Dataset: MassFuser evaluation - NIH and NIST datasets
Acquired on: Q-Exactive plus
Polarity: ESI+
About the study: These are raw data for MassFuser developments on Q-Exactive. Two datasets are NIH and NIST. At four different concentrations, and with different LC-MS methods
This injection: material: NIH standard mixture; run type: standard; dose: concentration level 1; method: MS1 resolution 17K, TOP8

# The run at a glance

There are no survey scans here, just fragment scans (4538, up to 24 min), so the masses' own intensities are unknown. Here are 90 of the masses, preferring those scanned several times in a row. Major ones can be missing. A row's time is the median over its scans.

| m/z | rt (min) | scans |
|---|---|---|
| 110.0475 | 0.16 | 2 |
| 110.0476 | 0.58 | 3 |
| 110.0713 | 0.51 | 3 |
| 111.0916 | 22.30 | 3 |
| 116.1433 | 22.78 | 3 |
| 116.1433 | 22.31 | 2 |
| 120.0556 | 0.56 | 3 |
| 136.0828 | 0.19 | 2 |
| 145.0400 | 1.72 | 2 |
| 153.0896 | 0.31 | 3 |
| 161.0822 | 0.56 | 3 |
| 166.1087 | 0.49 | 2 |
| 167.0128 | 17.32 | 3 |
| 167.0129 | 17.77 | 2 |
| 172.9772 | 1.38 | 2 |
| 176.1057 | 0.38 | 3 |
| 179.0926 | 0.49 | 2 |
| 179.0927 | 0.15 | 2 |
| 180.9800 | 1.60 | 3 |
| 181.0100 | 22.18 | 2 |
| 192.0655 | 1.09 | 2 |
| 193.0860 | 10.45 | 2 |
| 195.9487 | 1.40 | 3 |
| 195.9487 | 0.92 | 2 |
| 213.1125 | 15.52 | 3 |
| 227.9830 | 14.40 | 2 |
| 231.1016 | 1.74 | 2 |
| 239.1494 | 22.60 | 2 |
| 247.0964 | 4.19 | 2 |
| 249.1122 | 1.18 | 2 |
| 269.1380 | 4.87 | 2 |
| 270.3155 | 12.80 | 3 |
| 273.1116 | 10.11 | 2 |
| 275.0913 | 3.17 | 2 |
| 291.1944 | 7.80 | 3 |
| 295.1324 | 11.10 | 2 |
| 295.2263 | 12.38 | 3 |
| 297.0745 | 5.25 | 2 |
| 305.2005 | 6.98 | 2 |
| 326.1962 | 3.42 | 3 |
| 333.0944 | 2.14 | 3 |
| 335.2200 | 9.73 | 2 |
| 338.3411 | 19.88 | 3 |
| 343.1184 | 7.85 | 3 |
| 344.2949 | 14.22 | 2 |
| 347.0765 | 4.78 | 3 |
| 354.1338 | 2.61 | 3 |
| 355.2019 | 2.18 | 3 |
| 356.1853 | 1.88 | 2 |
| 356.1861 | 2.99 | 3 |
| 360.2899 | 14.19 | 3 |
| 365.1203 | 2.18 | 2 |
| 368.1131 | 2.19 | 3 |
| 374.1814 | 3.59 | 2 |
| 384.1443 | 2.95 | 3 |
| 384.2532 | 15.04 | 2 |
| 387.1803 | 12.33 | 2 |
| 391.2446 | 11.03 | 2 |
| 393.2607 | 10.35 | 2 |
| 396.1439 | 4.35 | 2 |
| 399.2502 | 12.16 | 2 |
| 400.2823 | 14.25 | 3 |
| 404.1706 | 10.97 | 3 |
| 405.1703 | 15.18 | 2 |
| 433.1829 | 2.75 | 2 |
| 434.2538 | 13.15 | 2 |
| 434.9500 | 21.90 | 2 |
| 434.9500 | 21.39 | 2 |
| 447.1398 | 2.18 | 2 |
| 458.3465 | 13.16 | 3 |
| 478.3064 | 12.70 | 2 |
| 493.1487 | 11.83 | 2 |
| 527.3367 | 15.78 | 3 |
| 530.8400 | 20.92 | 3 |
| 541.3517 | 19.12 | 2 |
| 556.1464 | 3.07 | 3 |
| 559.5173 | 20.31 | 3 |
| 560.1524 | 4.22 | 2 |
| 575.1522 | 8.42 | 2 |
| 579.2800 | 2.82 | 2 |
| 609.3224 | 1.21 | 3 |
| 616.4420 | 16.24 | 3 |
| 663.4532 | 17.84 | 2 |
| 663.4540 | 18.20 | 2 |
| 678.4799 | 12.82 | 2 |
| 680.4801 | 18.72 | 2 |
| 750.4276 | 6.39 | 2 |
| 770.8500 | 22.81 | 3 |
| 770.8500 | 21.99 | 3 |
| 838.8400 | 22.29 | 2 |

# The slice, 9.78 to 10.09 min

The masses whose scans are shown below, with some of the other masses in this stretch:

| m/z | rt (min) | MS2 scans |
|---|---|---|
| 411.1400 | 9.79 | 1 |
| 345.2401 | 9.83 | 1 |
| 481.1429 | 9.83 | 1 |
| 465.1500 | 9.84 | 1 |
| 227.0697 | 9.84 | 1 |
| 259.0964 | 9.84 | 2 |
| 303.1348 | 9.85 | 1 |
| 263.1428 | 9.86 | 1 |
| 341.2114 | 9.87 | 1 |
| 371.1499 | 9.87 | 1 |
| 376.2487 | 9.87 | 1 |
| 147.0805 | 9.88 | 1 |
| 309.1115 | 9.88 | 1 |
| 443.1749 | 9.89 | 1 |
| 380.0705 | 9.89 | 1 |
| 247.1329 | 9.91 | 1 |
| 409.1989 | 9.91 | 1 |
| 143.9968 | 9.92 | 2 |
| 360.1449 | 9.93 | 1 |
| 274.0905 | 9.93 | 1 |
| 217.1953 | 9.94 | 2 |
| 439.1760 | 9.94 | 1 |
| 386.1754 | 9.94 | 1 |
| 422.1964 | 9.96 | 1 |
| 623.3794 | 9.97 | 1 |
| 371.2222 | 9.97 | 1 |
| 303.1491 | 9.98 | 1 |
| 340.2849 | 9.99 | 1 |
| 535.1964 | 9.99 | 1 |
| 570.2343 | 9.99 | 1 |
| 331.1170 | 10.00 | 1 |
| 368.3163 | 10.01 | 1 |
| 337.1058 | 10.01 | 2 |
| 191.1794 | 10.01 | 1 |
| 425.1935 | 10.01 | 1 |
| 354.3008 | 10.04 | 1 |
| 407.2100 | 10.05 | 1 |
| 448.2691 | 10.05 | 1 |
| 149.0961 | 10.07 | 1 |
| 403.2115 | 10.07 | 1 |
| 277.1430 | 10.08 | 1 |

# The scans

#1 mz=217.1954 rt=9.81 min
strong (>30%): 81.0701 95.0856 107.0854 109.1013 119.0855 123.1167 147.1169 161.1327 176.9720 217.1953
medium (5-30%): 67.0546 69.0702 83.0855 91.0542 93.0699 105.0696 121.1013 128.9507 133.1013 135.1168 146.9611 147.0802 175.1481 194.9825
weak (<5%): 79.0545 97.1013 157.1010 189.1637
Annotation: Ion formula C16H25+; adduct and structure open.
Peak formulas, by exact mass: m/z 67.0546 C5H7+ | m/z 69.0702 C5H9+ | m/z 81.0701 C6H9+ | m/z 83.0855 C6H11+ | m/z 91.0542 C7H7+ | m/z 93.0699 C7H9+ | m/z 95.0856 C7H11+ | m/z 97.1013 C7H13+ | m/z 105.0696 C8H9+ | m/z 107.0854 C8H11+ | m/z 109.1013 C8H13+ | m/z 119.0855 C9H11+ (loss of C7H14) | m/z 121.1013 C9H13+ (loss of C7H12) | m/z 123.1167 C9H15+ (loss of C7H10) | m/z 133.1013 C10H13+ (loss of C6H12) | m/z 135.1168 C10H15+ (loss of C6H10) | m/z 147.1169 C11H15+ (loss of C5H10) | m/z 161.1327 C12H17+ (loss of C4H8) | m/z 175.1481 C13H19+ (loss of C3H6) | m/z 189.1637 C14H21+ (loss of C2H4) | m/z 217.1953 C16H25+ (precursor)

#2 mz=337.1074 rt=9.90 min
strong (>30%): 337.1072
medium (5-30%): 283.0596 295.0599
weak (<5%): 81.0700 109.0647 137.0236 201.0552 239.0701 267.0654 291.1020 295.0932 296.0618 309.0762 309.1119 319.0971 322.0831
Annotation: [M+H]+ of C20H16O5. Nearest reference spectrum Glabrone, CC1(C)C=Cc2c(ccc(-c3coc4cc(O)ccc4c3=O)c2O)O1; the fit is partial, so an isomer is as likely.
Peak formulas, by exact mass: m/z 81.0700 C6H9+ | m/z 109.0647 C7H9O+ | m/z 137.0236 C7H5O3+ | m/z 201.0552 C12H9O3+ | m/z 239.0701 C15H11O3+ (loss of C5H6O2) | m/z 267.0654 C16H11O4+ (loss of C4H6O) | m/z 283.0596 C16H11O5+ (loss of C4H6) | m/z 291.1020 C19H15O3+ (loss of CH2O2) | m/z 295.0599 C17H11O5+ (loss of C3H6) | m/z 309.0762 C18H13O5+ (loss of C2H4) | m/z 309.1119 C19H17O4+ (loss of CO) | m/z 319.0971 C20H15O4+ (loss of H2O) | m/z 337.1072 C20H17O5+ (precursor)

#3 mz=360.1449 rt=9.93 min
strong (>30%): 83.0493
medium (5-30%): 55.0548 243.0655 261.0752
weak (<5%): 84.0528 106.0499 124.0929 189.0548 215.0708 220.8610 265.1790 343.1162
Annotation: Ion C19H22NO6+, likely [M+NH4]+ of C19H18O6; structure open.
Peak formulas, by exact mass: m/z 55.0548 C4H7+ | m/z 83.0493 C5H7O+ | m/z 189.0548 C11H9O3+ | m/z 243.0655 C14H11O4+ | m/z 261.0752 C14H13O5+ (loss of C5H9NO)
Ranked candidates for C19H18O6 [M+NH4]+: CC=C(C)C(=O)OC1C(=O)c2c(ccc3ccc(=O)oc23)OC1(C)C: 0.11 | CC(C)=CC(=O)OC1C(=O)c2c(ccc3ccc(=O)oc23)OC1(C)C (in silico): 0.03 | something else: 0.86

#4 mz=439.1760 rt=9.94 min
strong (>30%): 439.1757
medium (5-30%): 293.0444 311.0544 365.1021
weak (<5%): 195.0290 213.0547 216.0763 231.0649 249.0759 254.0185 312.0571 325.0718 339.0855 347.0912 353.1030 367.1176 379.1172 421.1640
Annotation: Ion C25H27O7+, likely [M+H]+ of C25H26O7; structure open.
Peak formulas, by exact mass: m/z 195.0290 C9H7O5+ | m/z 213.0547 C13H9O3+ | m/z 231.0649 C13H11O4+ | m/z 249.0759 C13H13O5+ | m/z 293.0444 C17H9O5+ | m/z 311.0544 C17H11O6+ | m/z 325.0718 C18H13O6+ | m/z 339.0855 C19H15O6+ | m/z 353.1030 C20H17O6+ (loss of C5H10O) | m/z 365.1021 C21H17O6+ (loss of C4H10O) | m/z 367.1176 C21H19O6+ (loss of C4H8O) | m/z 379.1172 C22H19O6+ (loss of C3H8O) | m/z 421.1640 C25H25O6+ (loss of H2O) | m/z 439.1757 C25H27O7+ (precursor)

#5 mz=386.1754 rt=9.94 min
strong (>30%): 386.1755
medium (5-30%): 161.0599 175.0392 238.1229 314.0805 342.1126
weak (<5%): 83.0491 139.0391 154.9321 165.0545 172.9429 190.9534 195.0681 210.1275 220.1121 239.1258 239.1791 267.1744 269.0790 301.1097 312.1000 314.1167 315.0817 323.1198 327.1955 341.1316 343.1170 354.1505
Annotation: Candidate ion formulas, none certain: C25H24NO3+, score 0.69. Under C25H24NO3+: assigned product ions: 354.1505 C24H20NO2+, 342.1126 C22H16NO3+, 314.0805 C20H12NO3+, 238.1229 C16H16NO+, 220.1121 C16H14N+, 210.1275 C15H16N+, 175.0392 C10H7O3+, 165.0545 C9H9O3+, 161.0599 C10H9O2+, 139.0391 C7H7O3+, 83.0491 C5H7O+.

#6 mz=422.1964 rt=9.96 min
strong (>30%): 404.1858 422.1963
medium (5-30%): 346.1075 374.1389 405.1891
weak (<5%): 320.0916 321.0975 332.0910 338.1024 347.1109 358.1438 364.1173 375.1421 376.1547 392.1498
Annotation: Ion C25H28NO5+, likely [M+H]+ of C25H27NO5; structure open.
Peak formulas, by exact mass: m/z 374.1389 C23H20NO4+ | m/z 404.1858 C25H26NO4+ (loss of H2O) | m/z 422.1963 C25H28NO5+ (precursor)

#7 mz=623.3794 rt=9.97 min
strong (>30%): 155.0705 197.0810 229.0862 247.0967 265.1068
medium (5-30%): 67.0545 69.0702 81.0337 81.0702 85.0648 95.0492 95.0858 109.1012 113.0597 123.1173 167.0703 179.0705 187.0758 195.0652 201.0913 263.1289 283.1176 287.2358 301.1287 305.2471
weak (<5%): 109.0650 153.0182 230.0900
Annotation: Candidate ion formulas, none certain: C34H55O10+, score 0.74. Under C34H55O10+: assigned ions: 305.2471 C20H33O2+, 301.1287 C14H21O7+, 287.2358 C20H31O+, 283.1176 C14H19O6+, 265.1068 C14H17O5+, 263.1289 C15H19O4+, 247.0967 C14H15O4+, 229.0862 C14H13O3+, 201.0913 C13H13O2+, 197.0810 C10H13O4+, 195.0652 C10H11O4+, 187.0758 C12H11O2+, 179.0705 C10H11O3+, 167.0703 C9H11O3+, 155.0705 C8H11O3+, 153.0182 C7H5O4+, 123.1173 C9H15+, 113.0597 C6H9O2+, 109.1012 C8H13+, 109.0650 C7H9O+, 95.0858 C7H11+, 95.0492 C6H7O+, 85.0648 C5H9O+, 81.0702 C6H9+, 81.0337 C5H5O+, 69.0702 C5H9+, 67.0545 C5H7+.

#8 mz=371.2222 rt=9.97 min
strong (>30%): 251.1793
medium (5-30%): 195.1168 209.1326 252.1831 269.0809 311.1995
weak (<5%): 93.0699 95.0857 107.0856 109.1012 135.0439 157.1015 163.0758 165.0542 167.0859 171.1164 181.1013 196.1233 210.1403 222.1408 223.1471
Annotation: Ion formula C23H31O4+; adduct and structure open. Likely class: Prenol lipids.
Peak formulas, by exact mass: m/z 171.1164 C13H15+ | m/z 181.1013 C14H13+ | m/z 195.1168 C15H15+ | m/z 209.1326 C16H17+ | m/z 251.1793 C19H23+ | m/z 311.1995 C21H27O2+ (loss of C2H4O2)

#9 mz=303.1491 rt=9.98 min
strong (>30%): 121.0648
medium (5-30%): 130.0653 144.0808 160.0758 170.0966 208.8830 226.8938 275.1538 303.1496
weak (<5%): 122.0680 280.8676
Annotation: Ion formula probably C20H19N2O+.
Peak formulas, by exact mass: m/z 121.0648 C8H9O+ | m/z 130.0653 C9H8N+ | m/z 144.0808 C10H10N+ | m/z 160.0758 C10H10NO+ | m/z 170.0966 C12H12N+ | m/z 275.1538 C19H19N2+ (loss of CO) | m/z 303.1496 C20H19N2O+ (precursor)

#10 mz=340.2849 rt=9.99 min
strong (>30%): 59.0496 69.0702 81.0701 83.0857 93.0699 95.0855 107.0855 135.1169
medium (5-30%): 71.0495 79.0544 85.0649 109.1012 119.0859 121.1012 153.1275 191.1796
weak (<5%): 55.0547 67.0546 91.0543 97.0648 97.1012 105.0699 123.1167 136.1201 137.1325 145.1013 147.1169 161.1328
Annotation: Ion C20H38NO3+, likely [M+NH4]+ of C20H34O3; structure open.
Peak formulas, by exact mass: m/z 55.0547 C4H7+ | m/z 59.0496 C3H7O+ | m/z 67.0546 C5H7+ | m/z 69.0702 C5H9+ | m/z 71.0495 C4H7O+ | m/z 79.0544 C6H7+ | m/z 81.0701 C6H9+ | m/z 83.0857 C6H11+ | m/z 85.0649 C5H9O+ | m/z 91.0543 C7H7+ | m/z 93.0699 C7H9+ | m/z 95.0855 C7H11+ | m/z 97.1012 C7H13+ | m/z 105.0699 C8H9+ | m/z 107.0855 C8H11+ | m/z 109.1012 C8H13+ | m/z 119.0859 C9H11+ | m/z 121.1012 C9H13+ | m/z 123.1167 C9H15+ | m/z 135.1169 C10H15+ | m/z 137.1325 C10H17+ | m/z 153.1275 C10H17O+ | m/z 161.1328 C12H17+ | m/z 191.1796 C14H23+

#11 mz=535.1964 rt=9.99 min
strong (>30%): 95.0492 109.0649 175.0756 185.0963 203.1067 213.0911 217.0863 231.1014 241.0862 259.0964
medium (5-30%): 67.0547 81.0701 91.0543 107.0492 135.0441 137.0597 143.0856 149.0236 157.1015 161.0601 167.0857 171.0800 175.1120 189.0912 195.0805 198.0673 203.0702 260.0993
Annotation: Ion formula C30H31O9+; adduct and structure open. Likely class: Naphthopyrans.
Peak formulas, by exact mass: m/z 67.0547 C5H7+ | m/z 81.0701 C6H9+ | m/z 91.0543 C7H7+ | m/z 95.0492 C6H7O+ | m/z 107.0492 C7H7O+ | m/z 109.0649 C7H9O+ | m/z 135.0441 C8H7O2+ | m/z 137.0597 C8H9O2+ | m/z 143.0856 C11H11+ | m/z 149.0236 C8H5O3+ | m/z 157.1015 C12H13+ | m/z 161.0601 C10H9O2+ | m/z 167.0857 C13H11+ | m/z 171.0800 C12H11O+ | m/z 175.0756 C11H11O2+ | m/z 175.1120 C12H15O+ | m/z 185.0963 C13H13O+ | m/z 189.0912 C12H13O2+ | m/z 195.0805 C14H11O+ | m/z 203.0702 C12H11O3+ | m/z 203.1067 C13H15O2+ | m/z 213.0911 C14H13O2+ | m/z 217.0863 C13H13O3+ | m/z 231.1014 C14H15O3+ | m/z 241.0862 C15H13O3+ | m/z 259.0964 C15H15O4+

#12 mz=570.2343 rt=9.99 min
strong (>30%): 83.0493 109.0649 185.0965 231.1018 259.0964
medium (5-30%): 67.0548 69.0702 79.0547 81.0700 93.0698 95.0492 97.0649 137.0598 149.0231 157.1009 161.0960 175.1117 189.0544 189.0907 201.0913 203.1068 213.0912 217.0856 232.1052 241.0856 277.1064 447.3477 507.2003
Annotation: Ion C30H36NO10+, likely [M+NH4]+ of C30H32O10; structure open.
Peak formulas, by exact mass: m/z 67.0548 C5H7+ | m/z 69.0702 C5H9+ | m/z 79.0547 C6H7+ | m/z 81.0700 C6H9+ | m/z 83.0493 C5H7O+ | m/z 93.0698 C7H9+ | m/z 95.0492 C6H7O+ | m/z 97.0649 C6H9O+ | m/z 109.0649 C7H9O+ | m/z 137.0598 C8H9O2+ | m/z 149.0231 C8H5O3+ | m/z 157.1009 C12H13+ | m/z 161.0960 C11H13O+ | m/z 175.1117 C12H15O+ | m/z 185.0965 C13H13O+ | m/z 189.0544 C11H9O3+ | m/z 189.0907 C12H13O2+ | m/z 201.0913 C13H13O2+ | m/z 203.1068 C13H15O2+ | m/z 213.0912 C14H13O2+ | m/z 217.0856 C13H13O3+ | m/z 231.1018 C14H15O3+ | m/z 241.0856 C15H13O3+ | m/z 259.0964 C15H15O4+ | m/z 277.1064 C15H17O5+ | m/z 507.2003 C29H31O8+ (loss of CH5NO2)

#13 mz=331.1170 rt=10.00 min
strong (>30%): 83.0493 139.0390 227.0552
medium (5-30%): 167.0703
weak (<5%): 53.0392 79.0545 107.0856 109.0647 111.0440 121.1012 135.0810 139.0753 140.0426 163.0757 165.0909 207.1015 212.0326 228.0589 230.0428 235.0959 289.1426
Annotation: Ion C18H19O6+, likely [M+H]+ of C18H18O6; structure open.
Peak formulas, by exact mass: m/z 83.0493 C5H7O+ | m/z 139.0390 C7H7O3+ | m/z 163.0757 C10H11O2+ | m/z 167.0703 C9H11O3+ | m/z 227.0552 C10H11O6+

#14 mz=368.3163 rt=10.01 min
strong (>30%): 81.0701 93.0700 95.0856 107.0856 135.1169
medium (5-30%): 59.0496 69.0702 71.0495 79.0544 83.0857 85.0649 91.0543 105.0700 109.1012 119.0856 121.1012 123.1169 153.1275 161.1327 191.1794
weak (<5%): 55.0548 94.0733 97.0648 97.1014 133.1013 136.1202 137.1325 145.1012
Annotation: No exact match. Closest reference: FA 18:1;O ([M+CH3CN+H]+ 340.2846), shifted by +28.0313 (+C2H4). So [M+CH3CN+H]+ of C20H38O3. Treat the relationship as a lead only.
Peak formulas, by exact mass: m/z 71.0495 C4H7O+ | m/z 79.0544 C6H7+ | m/z 81.0701 C6H9+ | m/z 83.0857 C6H11+ | m/z 85.0649 C5H9O+ | m/z 91.0543 C7H7+ | m/z 93.0700 C7H9+ | m/z 95.0856 C7H11+ | m/z 97.0648 C6H9O+ | m/z 97.1014 C7H13+ | m/z 105.0700 C8H9+ | m/z 107.0856 C8H11+ | m/z 109.1012 C8H13+ | m/z 119.0856 C9H11+ | m/z 121.1012 C9H13+ | m/z 123.1169 C9H15+ | m/z 133.1013 C10H13+ | m/z 135.1169 C10H15+ | m/z 137.1325 C10H17+ | m/z 145.1012 C11H13+ | m/z 153.1275 C10H17O+ | m/z 161.1327 C12H17+ | m/z 191.1794 C14H23+

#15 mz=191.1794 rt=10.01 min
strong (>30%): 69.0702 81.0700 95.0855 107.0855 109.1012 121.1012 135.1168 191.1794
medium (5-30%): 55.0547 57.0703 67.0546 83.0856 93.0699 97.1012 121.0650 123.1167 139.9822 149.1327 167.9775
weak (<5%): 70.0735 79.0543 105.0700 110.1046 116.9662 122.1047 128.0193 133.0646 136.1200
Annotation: Ion formula C14H23+; adduct and structure open.
Peak formulas, by exact mass: m/z 55.0547 C4H7+ | m/z 57.0703 C4H9+ | m/z 67.0546 C5H7+ | m/z 69.0702 C5H9+ | m/z 79.0543 C6H7+ | m/z 81.0700 C6H9+ | m/z 83.0856 C6H11+ | m/z 93.0699 C7H9+ (loss of C7H14) | m/z 95.0855 C7H11+ (loss of C7H12) | m/z 97.1012 C7H13+ (loss of C7H10) | m/z 107.0855 C8H11+ (loss of C6H12) | m/z 109.1012 C8H13+ (loss of C6H10) | m/z 121.1012 C9H13+ (loss of C5H10) | m/z 123.1167 C9H15+ (loss of C5H8) | m/z 135.1168 C10H15+ (loss of C4H8) | m/z 149.1327 C11H17+ (loss of C3H6) | m/z 191.1794 C14H23+ (precursor)

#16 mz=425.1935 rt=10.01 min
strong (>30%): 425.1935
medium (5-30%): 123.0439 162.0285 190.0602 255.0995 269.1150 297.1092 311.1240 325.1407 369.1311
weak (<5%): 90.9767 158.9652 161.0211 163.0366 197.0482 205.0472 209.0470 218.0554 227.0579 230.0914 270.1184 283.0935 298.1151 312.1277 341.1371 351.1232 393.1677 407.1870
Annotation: Ion C23H30NaO6+, likely [M+Na]+ of C23H30O6; structure open.
Peak formulas, by exact mass: m/z 123.0439 C7H7O2+ | m/z 161.0211 C7H6NaO3+ | m/z 162.0285 C7H7NaO3+• | m/z 163.0366 C7H8NaO3+ | m/z 190.0602 C9H11NaO3+• | m/z 205.0472 C9H10NaO4+ | m/z 218.0554 C10H11NaO4+• | m/z 230.0914 C12H15NaO3+• | m/z 255.0995 C14H16NaO3+ | m/z 269.1150 C15H18NaO3+ | m/z 283.0935 C15H16NaO4+ | m/z 297.1092 C16H18NaO4+ | m/z 311.1240 C17H20NaO4+ | m/z 325.1407 C18H22NaO4+ | m/z 369.1311 C19H22NaO6+ (loss of C4H8) | m/z 393.1677 C22H26NaO5+ (loss of CH4O) | m/z 425.1935 C23H30NaO6+ (precursor)
Ranked candidates for C23H30O6 [M+Na]+: COc1cc(=O)oc(C2(C)OC2C(C)=CC(C)=CC2(C)OC(C)C3(C)OC23)c1C: 0.08 | COc1cc(=O)oc(C(C)=CC(C)=CC(C)=CC2(CO)OC(C)C3(C)OC23)c1C (in silico): 0.04 | Citreoviridin, COc1cc(=O)oc(C=CC=CC=CC(C)=CC2(C)OC(C)C(C)(O)C2O)c1C: 0.04 | COc1cc(=O)oc(C(C)=CC(C)=CC2(C)OC2C2(C)OC(C)C3(C)OC32)c1C (in silico): 0.03 | something else: 0.81

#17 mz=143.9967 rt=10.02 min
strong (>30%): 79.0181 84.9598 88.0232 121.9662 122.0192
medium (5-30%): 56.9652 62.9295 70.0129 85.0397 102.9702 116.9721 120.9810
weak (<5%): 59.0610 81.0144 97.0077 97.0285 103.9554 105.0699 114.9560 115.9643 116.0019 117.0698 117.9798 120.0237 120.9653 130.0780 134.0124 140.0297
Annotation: Fragments with one fitting formula: 79.0181 C5H3O+.

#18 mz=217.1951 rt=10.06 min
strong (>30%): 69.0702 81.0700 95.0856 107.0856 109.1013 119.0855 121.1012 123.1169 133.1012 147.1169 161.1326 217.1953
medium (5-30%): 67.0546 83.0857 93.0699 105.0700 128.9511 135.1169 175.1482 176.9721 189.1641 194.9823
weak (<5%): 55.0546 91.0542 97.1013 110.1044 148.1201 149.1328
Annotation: Ion formula C16H25+; adduct and structure open.
Peak formulas, by exact mass: m/z 55.0546 C4H7+ | m/z 67.0546 C5H7+ | m/z 69.0702 C5H9+ | m/z 81.0700 C6H9+ | m/z 83.0857 C6H11+ | m/z 91.0542 C7H7+ | m/z 93.0699 C7H9+ | m/z 95.0856 C7H11+ | m/z 97.1013 C7H13+ | m/z 105.0700 C8H9+ | m/z 107.0856 C8H11+ | m/z 109.1013 C8H13+ | m/z 119.0855 C9H11+ (loss of C7H14) | m/z 121.1012 C9H13+ (loss of C7H12) | m/z 123.1169 C9H15+ (loss of C7H10) | m/z 133.1012 C10H13+ (loss of C6H12) | m/z 135.1169 C10H15+ (loss of C6H10) | m/z 147.1169 C11H15+ (loss of C5H10) | m/z 149.1328 C11H17+ (loss of C5H8) | m/z 161.1326 C12H17+ (loss of C4H8) | m/z 175.1482 C13H19+ (loss of C3H6) | m/z 189.1641 C14H21+ (loss of C2H4) | m/z 217.1953 C16H25+ (precursor)

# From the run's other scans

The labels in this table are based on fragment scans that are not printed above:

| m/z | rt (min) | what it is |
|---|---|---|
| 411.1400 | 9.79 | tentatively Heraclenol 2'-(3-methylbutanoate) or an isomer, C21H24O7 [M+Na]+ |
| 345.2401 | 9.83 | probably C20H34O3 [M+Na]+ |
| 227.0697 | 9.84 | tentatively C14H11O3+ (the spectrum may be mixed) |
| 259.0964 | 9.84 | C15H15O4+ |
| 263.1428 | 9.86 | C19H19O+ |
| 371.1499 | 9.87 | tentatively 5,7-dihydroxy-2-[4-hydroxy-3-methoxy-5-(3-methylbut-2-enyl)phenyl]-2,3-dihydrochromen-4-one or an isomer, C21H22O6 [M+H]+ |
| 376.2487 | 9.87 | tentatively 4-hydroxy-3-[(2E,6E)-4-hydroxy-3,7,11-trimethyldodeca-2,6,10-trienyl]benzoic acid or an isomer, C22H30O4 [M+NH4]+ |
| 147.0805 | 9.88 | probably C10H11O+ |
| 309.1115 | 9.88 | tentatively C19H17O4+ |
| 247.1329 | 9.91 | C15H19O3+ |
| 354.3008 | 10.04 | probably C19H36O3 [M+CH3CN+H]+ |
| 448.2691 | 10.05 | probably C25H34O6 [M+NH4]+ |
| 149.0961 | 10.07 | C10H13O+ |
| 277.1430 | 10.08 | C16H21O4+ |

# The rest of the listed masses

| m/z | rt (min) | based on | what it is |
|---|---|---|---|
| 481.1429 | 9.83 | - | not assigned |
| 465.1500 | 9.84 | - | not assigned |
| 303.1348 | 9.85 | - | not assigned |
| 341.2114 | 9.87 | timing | probably [M+H-H2O]+ of the molecule that gives 376.2487 (C22H30O4) |
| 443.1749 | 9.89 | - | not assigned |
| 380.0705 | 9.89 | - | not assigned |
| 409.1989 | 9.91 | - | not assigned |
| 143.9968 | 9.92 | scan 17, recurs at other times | not assigned (perhaps background, or a peak's tail) |
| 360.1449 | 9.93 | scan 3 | probably C19H18O6 [M+NH4]+ |
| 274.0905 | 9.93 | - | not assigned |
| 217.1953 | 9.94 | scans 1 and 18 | C16H25+ |
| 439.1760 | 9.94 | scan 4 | probably C25H26O7 [M+H]+ |
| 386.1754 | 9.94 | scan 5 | not assigned |
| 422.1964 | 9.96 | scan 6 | probably C25H27NO5 [M+H]+ |
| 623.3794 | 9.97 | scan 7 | not assigned |
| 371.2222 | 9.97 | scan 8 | C23H31O4+ |
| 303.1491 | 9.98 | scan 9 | tentatively C20H19N2O+ |
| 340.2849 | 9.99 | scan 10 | probably C20H34O3 [M+NH4]+ |
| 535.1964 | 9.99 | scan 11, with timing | probably [M+H-H2O]+ of the molecule that gives 570.2343 (C30H32O10) |
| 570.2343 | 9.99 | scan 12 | probably C30H32O10 [M+NH4]+ |
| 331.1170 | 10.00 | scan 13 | probably C18H18O6 [M+H]+ |
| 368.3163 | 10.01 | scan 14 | probably C20H38O3 [M+CH3CN+H]+ |
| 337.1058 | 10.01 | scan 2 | tentatively Glabrone or an isomer, C20H16O5 [M+H]+ |
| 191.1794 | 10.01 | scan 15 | C14H23+ |
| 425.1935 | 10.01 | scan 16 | probably C23H30O6 [M+Na]+ |
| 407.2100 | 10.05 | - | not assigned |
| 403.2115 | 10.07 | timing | probably [M+H]+ of the molecule that gives 425.1935 (C23H30O6) |

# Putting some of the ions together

- At 9.87 min, 2 masses probably come from one molecule, tentatively 4-hydroxy-3-[(2E,6E)-4-hydroxy-3,7,11-trimethyldodeca-2,6,10-trienyl]benzoic acid or an isomer (C22H30O4): 376.2487 [M+NH4]+ and 341.2114 [M+H-H2O]+.
- At 9.99 min, 2 masses probably come from one molecule, C30H32O10: 570.2343 [M+NH4]+ and 535.1964 [M+H-H2O]+.
- At 10.01 min, 2 masses probably come from one molecule, C23H30O6: 425.1935 [M+Na]+ and 403.2115 [M+H]+.